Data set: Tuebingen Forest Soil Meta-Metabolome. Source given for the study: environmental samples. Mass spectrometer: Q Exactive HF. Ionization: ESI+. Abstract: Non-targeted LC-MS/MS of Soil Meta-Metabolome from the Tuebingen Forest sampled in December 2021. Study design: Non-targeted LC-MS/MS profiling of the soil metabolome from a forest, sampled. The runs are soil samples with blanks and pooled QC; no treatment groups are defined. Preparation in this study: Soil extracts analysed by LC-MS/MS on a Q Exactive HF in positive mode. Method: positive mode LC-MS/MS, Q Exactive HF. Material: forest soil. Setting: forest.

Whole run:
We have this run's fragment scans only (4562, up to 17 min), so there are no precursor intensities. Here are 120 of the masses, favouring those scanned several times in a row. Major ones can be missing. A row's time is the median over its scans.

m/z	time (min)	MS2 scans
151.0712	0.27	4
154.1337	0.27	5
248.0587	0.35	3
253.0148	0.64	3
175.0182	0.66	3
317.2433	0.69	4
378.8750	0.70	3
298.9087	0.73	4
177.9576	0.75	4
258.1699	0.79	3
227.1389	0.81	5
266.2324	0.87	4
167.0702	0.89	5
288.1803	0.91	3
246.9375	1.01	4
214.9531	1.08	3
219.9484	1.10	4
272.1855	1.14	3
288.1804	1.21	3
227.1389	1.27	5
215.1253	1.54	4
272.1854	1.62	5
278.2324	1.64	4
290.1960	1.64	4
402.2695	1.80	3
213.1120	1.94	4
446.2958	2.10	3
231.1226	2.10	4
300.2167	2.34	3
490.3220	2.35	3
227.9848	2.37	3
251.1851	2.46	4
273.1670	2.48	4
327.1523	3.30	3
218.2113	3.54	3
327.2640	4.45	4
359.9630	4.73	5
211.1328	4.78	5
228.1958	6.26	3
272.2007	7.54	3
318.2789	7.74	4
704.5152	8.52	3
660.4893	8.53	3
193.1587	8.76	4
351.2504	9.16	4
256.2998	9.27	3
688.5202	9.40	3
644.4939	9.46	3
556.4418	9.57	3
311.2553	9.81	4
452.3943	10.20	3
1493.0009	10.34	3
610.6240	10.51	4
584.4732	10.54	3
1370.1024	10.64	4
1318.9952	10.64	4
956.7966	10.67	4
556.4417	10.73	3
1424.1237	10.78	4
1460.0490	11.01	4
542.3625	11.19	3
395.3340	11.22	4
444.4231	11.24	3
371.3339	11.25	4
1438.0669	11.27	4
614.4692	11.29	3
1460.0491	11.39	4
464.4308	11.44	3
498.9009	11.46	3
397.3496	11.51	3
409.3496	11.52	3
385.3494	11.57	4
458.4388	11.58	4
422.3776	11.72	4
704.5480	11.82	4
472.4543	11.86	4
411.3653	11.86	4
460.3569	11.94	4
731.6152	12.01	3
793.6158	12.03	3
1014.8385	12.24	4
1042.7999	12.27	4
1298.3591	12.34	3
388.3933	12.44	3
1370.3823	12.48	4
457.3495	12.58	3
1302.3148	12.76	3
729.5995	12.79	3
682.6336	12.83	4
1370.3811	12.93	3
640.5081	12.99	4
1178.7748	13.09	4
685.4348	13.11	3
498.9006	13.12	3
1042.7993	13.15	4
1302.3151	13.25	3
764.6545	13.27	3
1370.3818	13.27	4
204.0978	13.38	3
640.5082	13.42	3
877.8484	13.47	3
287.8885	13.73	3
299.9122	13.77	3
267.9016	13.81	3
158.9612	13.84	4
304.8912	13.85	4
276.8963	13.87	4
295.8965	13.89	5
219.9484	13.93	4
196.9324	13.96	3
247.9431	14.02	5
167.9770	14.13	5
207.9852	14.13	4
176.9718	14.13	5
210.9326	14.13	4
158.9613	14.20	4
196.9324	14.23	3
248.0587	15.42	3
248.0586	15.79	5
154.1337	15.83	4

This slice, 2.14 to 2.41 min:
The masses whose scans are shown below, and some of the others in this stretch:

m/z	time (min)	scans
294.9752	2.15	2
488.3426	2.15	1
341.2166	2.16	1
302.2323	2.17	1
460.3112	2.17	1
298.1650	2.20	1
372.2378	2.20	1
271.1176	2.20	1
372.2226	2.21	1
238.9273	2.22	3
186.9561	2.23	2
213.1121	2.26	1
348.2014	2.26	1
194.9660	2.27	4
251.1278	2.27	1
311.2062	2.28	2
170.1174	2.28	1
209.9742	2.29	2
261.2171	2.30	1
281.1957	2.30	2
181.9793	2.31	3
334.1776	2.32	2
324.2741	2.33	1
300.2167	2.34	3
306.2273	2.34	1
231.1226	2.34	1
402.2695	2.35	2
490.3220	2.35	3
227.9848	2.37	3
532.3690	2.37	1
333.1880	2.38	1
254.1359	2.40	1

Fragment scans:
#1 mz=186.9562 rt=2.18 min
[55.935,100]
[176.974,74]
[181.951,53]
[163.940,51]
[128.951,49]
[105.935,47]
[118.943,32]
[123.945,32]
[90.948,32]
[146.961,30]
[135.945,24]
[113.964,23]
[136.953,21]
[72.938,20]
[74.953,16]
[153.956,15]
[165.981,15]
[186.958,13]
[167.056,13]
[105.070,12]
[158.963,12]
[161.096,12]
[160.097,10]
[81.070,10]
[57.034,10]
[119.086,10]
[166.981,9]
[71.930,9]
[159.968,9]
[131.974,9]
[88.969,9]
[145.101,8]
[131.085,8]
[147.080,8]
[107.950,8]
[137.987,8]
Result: Reads as inorganic or metal-containing ion. Confidence 0.80.

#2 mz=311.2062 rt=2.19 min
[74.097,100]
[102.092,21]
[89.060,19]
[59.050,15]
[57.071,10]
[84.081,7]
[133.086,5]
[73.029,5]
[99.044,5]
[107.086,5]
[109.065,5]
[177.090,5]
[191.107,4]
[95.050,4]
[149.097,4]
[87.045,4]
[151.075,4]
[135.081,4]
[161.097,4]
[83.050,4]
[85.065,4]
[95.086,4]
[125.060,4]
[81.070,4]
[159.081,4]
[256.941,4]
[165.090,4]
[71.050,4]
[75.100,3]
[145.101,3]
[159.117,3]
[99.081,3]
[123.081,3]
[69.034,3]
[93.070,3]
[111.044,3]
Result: Tentative composition C14H31O7+. This ion alone may not settle the call. Some main peaks are unassigned, so the spectrum may be mixed.

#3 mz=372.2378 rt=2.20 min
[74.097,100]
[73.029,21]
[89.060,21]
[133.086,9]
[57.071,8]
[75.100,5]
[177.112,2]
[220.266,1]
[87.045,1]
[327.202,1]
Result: Fragment formulas: 133.086 C6H13O3+, 89.060 C4H9O2+, 73.029 C3H5O2+, 57.071 C4H9+. Composition C19H34NO6+; not identified further. Confidence 0.97.

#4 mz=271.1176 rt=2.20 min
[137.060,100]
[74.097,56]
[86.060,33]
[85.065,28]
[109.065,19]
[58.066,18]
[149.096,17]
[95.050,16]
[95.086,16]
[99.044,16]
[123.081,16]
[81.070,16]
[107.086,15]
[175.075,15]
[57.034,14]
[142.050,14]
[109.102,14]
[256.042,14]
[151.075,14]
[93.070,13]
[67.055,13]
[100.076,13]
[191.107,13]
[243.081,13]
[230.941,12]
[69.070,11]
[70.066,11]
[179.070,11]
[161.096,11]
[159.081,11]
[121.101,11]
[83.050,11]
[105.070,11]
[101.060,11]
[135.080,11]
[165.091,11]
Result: Neutral losses: C6H10O5 to 109.065, C6H8O6 to 95.086. Fragments with one fitting formula: 149.096 C10H13O+, 109.065 C7H9O+, 86.060 C4H8NO+, 85.065 C5H9O+, 74.097 C4H12N+.

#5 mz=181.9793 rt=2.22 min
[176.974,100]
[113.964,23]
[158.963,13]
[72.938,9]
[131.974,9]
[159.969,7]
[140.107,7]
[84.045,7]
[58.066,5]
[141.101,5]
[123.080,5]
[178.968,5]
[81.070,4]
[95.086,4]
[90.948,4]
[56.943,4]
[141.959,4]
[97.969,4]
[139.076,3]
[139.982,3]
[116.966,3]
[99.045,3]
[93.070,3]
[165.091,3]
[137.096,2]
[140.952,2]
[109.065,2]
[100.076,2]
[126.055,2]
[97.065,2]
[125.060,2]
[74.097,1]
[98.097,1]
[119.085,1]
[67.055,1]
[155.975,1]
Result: Reads as inorganic or metal-containing ion. Confidence 0.80.

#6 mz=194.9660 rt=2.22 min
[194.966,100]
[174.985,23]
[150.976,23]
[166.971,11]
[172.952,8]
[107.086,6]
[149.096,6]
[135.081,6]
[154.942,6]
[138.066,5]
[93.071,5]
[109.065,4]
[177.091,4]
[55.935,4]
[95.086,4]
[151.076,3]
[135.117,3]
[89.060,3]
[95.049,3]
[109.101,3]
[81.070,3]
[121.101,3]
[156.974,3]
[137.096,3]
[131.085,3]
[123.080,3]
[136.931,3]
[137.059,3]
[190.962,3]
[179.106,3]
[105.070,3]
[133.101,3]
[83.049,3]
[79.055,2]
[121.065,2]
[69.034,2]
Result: Neutral losses: CO to 166.971, CO2 to 150.976.

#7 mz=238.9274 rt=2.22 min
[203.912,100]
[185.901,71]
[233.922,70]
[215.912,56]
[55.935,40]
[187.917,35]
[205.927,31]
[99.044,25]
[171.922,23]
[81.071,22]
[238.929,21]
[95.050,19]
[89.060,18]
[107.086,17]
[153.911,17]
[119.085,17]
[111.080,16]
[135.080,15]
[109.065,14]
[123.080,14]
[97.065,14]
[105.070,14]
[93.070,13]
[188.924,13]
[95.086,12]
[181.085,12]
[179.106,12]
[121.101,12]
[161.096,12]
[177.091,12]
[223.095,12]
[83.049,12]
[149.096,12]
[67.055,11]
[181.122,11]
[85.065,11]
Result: Probably not a sample metabolite as such: iron adduct ion, FeC4H6NO5Cl+. Confidence 0.74.

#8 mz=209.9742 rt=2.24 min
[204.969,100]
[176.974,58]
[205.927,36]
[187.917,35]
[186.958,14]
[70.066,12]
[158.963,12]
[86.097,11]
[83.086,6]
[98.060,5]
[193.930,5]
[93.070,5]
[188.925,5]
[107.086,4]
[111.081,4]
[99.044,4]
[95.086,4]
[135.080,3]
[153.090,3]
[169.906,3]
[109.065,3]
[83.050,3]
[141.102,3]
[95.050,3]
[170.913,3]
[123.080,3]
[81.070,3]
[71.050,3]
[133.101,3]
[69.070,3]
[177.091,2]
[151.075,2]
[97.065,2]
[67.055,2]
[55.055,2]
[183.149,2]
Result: Unknown.

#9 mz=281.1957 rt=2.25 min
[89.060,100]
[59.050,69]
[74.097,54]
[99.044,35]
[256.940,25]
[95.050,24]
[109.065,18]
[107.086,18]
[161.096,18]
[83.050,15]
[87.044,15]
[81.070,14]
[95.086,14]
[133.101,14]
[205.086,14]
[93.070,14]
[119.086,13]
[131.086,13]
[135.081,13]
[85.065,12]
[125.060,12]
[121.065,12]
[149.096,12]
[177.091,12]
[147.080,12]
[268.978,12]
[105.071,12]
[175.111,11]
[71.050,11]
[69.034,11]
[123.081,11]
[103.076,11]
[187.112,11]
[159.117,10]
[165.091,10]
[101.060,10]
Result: Assigned product ions: 109.065 C7H9O+, 107.086 C8H11+, 99.044 C5H7O2+, 95.050 C6H7O+, 89.060 C4H9O2+, 59.050 C3H7O+. C13H29O6+; most likely C13H28O6 as [M+H]+. No structure assigned. Confidence 0.84.

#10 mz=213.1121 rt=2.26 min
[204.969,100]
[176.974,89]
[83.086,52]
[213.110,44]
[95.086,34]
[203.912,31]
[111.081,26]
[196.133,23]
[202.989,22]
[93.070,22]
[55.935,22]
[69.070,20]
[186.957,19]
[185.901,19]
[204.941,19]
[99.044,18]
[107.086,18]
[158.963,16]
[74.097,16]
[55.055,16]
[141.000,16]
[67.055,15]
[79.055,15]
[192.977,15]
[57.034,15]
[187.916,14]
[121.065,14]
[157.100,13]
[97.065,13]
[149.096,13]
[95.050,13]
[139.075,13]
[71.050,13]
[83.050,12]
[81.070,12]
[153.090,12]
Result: Neutral losses: CH2O2 + H2O to 149.096, C5H8O4 to 81.070, C6H10O4 to 67.055. Tentative composition C11H17O4+. This ion alone may not settle the call. Some main peaks are unassigned, so the spectrum may be mixed.

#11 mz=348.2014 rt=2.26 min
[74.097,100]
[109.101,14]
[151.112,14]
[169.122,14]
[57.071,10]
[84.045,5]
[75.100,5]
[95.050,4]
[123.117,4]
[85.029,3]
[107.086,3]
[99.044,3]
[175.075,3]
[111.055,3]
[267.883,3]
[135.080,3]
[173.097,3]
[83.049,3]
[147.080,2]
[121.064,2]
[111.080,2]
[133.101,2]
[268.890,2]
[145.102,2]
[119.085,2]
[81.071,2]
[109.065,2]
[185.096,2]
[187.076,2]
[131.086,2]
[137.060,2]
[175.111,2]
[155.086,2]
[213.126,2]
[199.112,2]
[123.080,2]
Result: Fragments: 151.112 C10H15O+, 109.101 C8H13+. Composition C16H30NO7+; not identified further. Confidence 0.98.

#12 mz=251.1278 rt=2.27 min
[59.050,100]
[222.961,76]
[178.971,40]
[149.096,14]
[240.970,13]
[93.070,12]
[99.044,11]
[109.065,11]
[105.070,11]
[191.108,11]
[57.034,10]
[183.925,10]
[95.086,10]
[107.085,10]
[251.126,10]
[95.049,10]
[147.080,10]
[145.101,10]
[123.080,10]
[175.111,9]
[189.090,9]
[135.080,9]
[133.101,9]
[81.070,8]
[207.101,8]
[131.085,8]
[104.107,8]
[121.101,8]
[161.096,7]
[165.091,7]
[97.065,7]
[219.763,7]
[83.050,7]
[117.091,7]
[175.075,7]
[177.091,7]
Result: Fragments: 149.096 C10H13O+, 99.044 C5H7O2+, 93.070 C7H9+, 59.050 C3H7O+. Composition C14H19O4+; not identified further. Confidence 0.90.

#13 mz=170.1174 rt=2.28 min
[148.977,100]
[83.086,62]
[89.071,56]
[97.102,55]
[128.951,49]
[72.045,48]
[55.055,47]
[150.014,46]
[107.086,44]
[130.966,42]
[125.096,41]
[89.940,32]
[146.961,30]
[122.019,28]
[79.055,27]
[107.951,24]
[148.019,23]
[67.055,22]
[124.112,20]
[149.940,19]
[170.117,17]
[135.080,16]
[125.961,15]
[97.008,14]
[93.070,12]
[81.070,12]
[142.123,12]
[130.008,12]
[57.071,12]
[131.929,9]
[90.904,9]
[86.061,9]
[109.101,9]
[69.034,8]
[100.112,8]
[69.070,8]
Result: Neutral losses: H2O + NH3 to 135.080, CH3NO to 125.096, CH2O2 to 124.112, C3H9NO2 to 79.055. Composition C9H16NO2+; not identified further. A better scan would help confirm this. Some main peaks are unassigned, so the spectrum may be mixed.

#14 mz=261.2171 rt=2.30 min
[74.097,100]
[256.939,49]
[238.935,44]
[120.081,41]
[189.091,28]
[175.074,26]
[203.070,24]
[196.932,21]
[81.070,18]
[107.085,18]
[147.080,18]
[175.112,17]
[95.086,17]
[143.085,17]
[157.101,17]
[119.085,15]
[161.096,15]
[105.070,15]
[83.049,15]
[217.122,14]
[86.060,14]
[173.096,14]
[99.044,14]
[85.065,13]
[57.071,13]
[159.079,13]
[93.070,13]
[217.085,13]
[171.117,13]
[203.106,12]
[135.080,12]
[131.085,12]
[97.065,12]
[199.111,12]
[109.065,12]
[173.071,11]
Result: Fragments with one fitting formula: 97.065 C6H9O+, 95.086 C7H11+, 86.060 C4H8NO+, 85.065 C5H9O+, 74.097 C4H12N+.

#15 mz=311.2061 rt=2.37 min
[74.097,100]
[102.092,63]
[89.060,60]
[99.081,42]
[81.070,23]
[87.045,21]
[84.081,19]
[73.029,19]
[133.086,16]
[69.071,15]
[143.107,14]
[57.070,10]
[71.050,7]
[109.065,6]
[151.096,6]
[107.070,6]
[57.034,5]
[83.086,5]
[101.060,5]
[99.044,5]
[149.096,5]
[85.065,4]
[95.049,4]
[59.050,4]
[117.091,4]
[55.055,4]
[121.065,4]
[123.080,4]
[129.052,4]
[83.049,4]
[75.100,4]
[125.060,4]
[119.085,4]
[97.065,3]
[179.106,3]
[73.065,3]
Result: Fragments with one fitting formula: 102.092 C5H12NO+, 99.081 C6H11O+, 89.060 C4H9O2+, 81.070 C6H9+, 74.097 C4H12N+. Possible markers: 89.060 (polyethylene glycol unit).

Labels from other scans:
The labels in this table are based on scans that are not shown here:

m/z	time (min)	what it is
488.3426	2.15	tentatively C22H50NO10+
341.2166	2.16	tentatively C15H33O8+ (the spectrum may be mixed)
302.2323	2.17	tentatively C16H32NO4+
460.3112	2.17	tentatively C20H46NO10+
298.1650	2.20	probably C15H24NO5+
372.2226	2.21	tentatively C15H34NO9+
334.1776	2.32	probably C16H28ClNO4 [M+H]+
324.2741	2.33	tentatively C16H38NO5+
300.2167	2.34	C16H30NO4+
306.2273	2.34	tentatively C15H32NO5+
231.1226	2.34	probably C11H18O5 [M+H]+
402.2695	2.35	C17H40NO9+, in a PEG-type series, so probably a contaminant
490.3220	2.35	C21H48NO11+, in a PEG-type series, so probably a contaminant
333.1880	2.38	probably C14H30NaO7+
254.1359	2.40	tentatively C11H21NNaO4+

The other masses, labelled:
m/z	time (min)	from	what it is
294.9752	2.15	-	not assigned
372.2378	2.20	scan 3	C19H34NO6+
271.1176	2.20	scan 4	not assigned
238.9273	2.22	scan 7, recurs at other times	probably an iron adduct ion (perhaps background, or a peak's tail)
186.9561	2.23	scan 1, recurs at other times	probably an inorganic or metal-containing ion (perhaps background, or a peak's tail)
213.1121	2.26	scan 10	tentatively C11H17O4+ (the spectrum may be mixed)
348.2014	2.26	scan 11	C16H30NO7+
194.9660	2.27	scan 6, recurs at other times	not assigned (perhaps background, or a peak's tail)
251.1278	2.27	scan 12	C14H19O4+
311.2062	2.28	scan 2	tentatively C14H31O7+ (the spectrum may be mixed)
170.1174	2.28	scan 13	probably C9H16NO2+ (the spectrum may be mixed)
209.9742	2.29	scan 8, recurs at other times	not assigned (perhaps background, or a peak's tail)
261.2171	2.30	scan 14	not assigned
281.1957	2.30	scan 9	probably C13H28O6 [M+H]+
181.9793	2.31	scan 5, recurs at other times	probably an inorganic or metal-containing ion (perhaps background, or a peak's tail)
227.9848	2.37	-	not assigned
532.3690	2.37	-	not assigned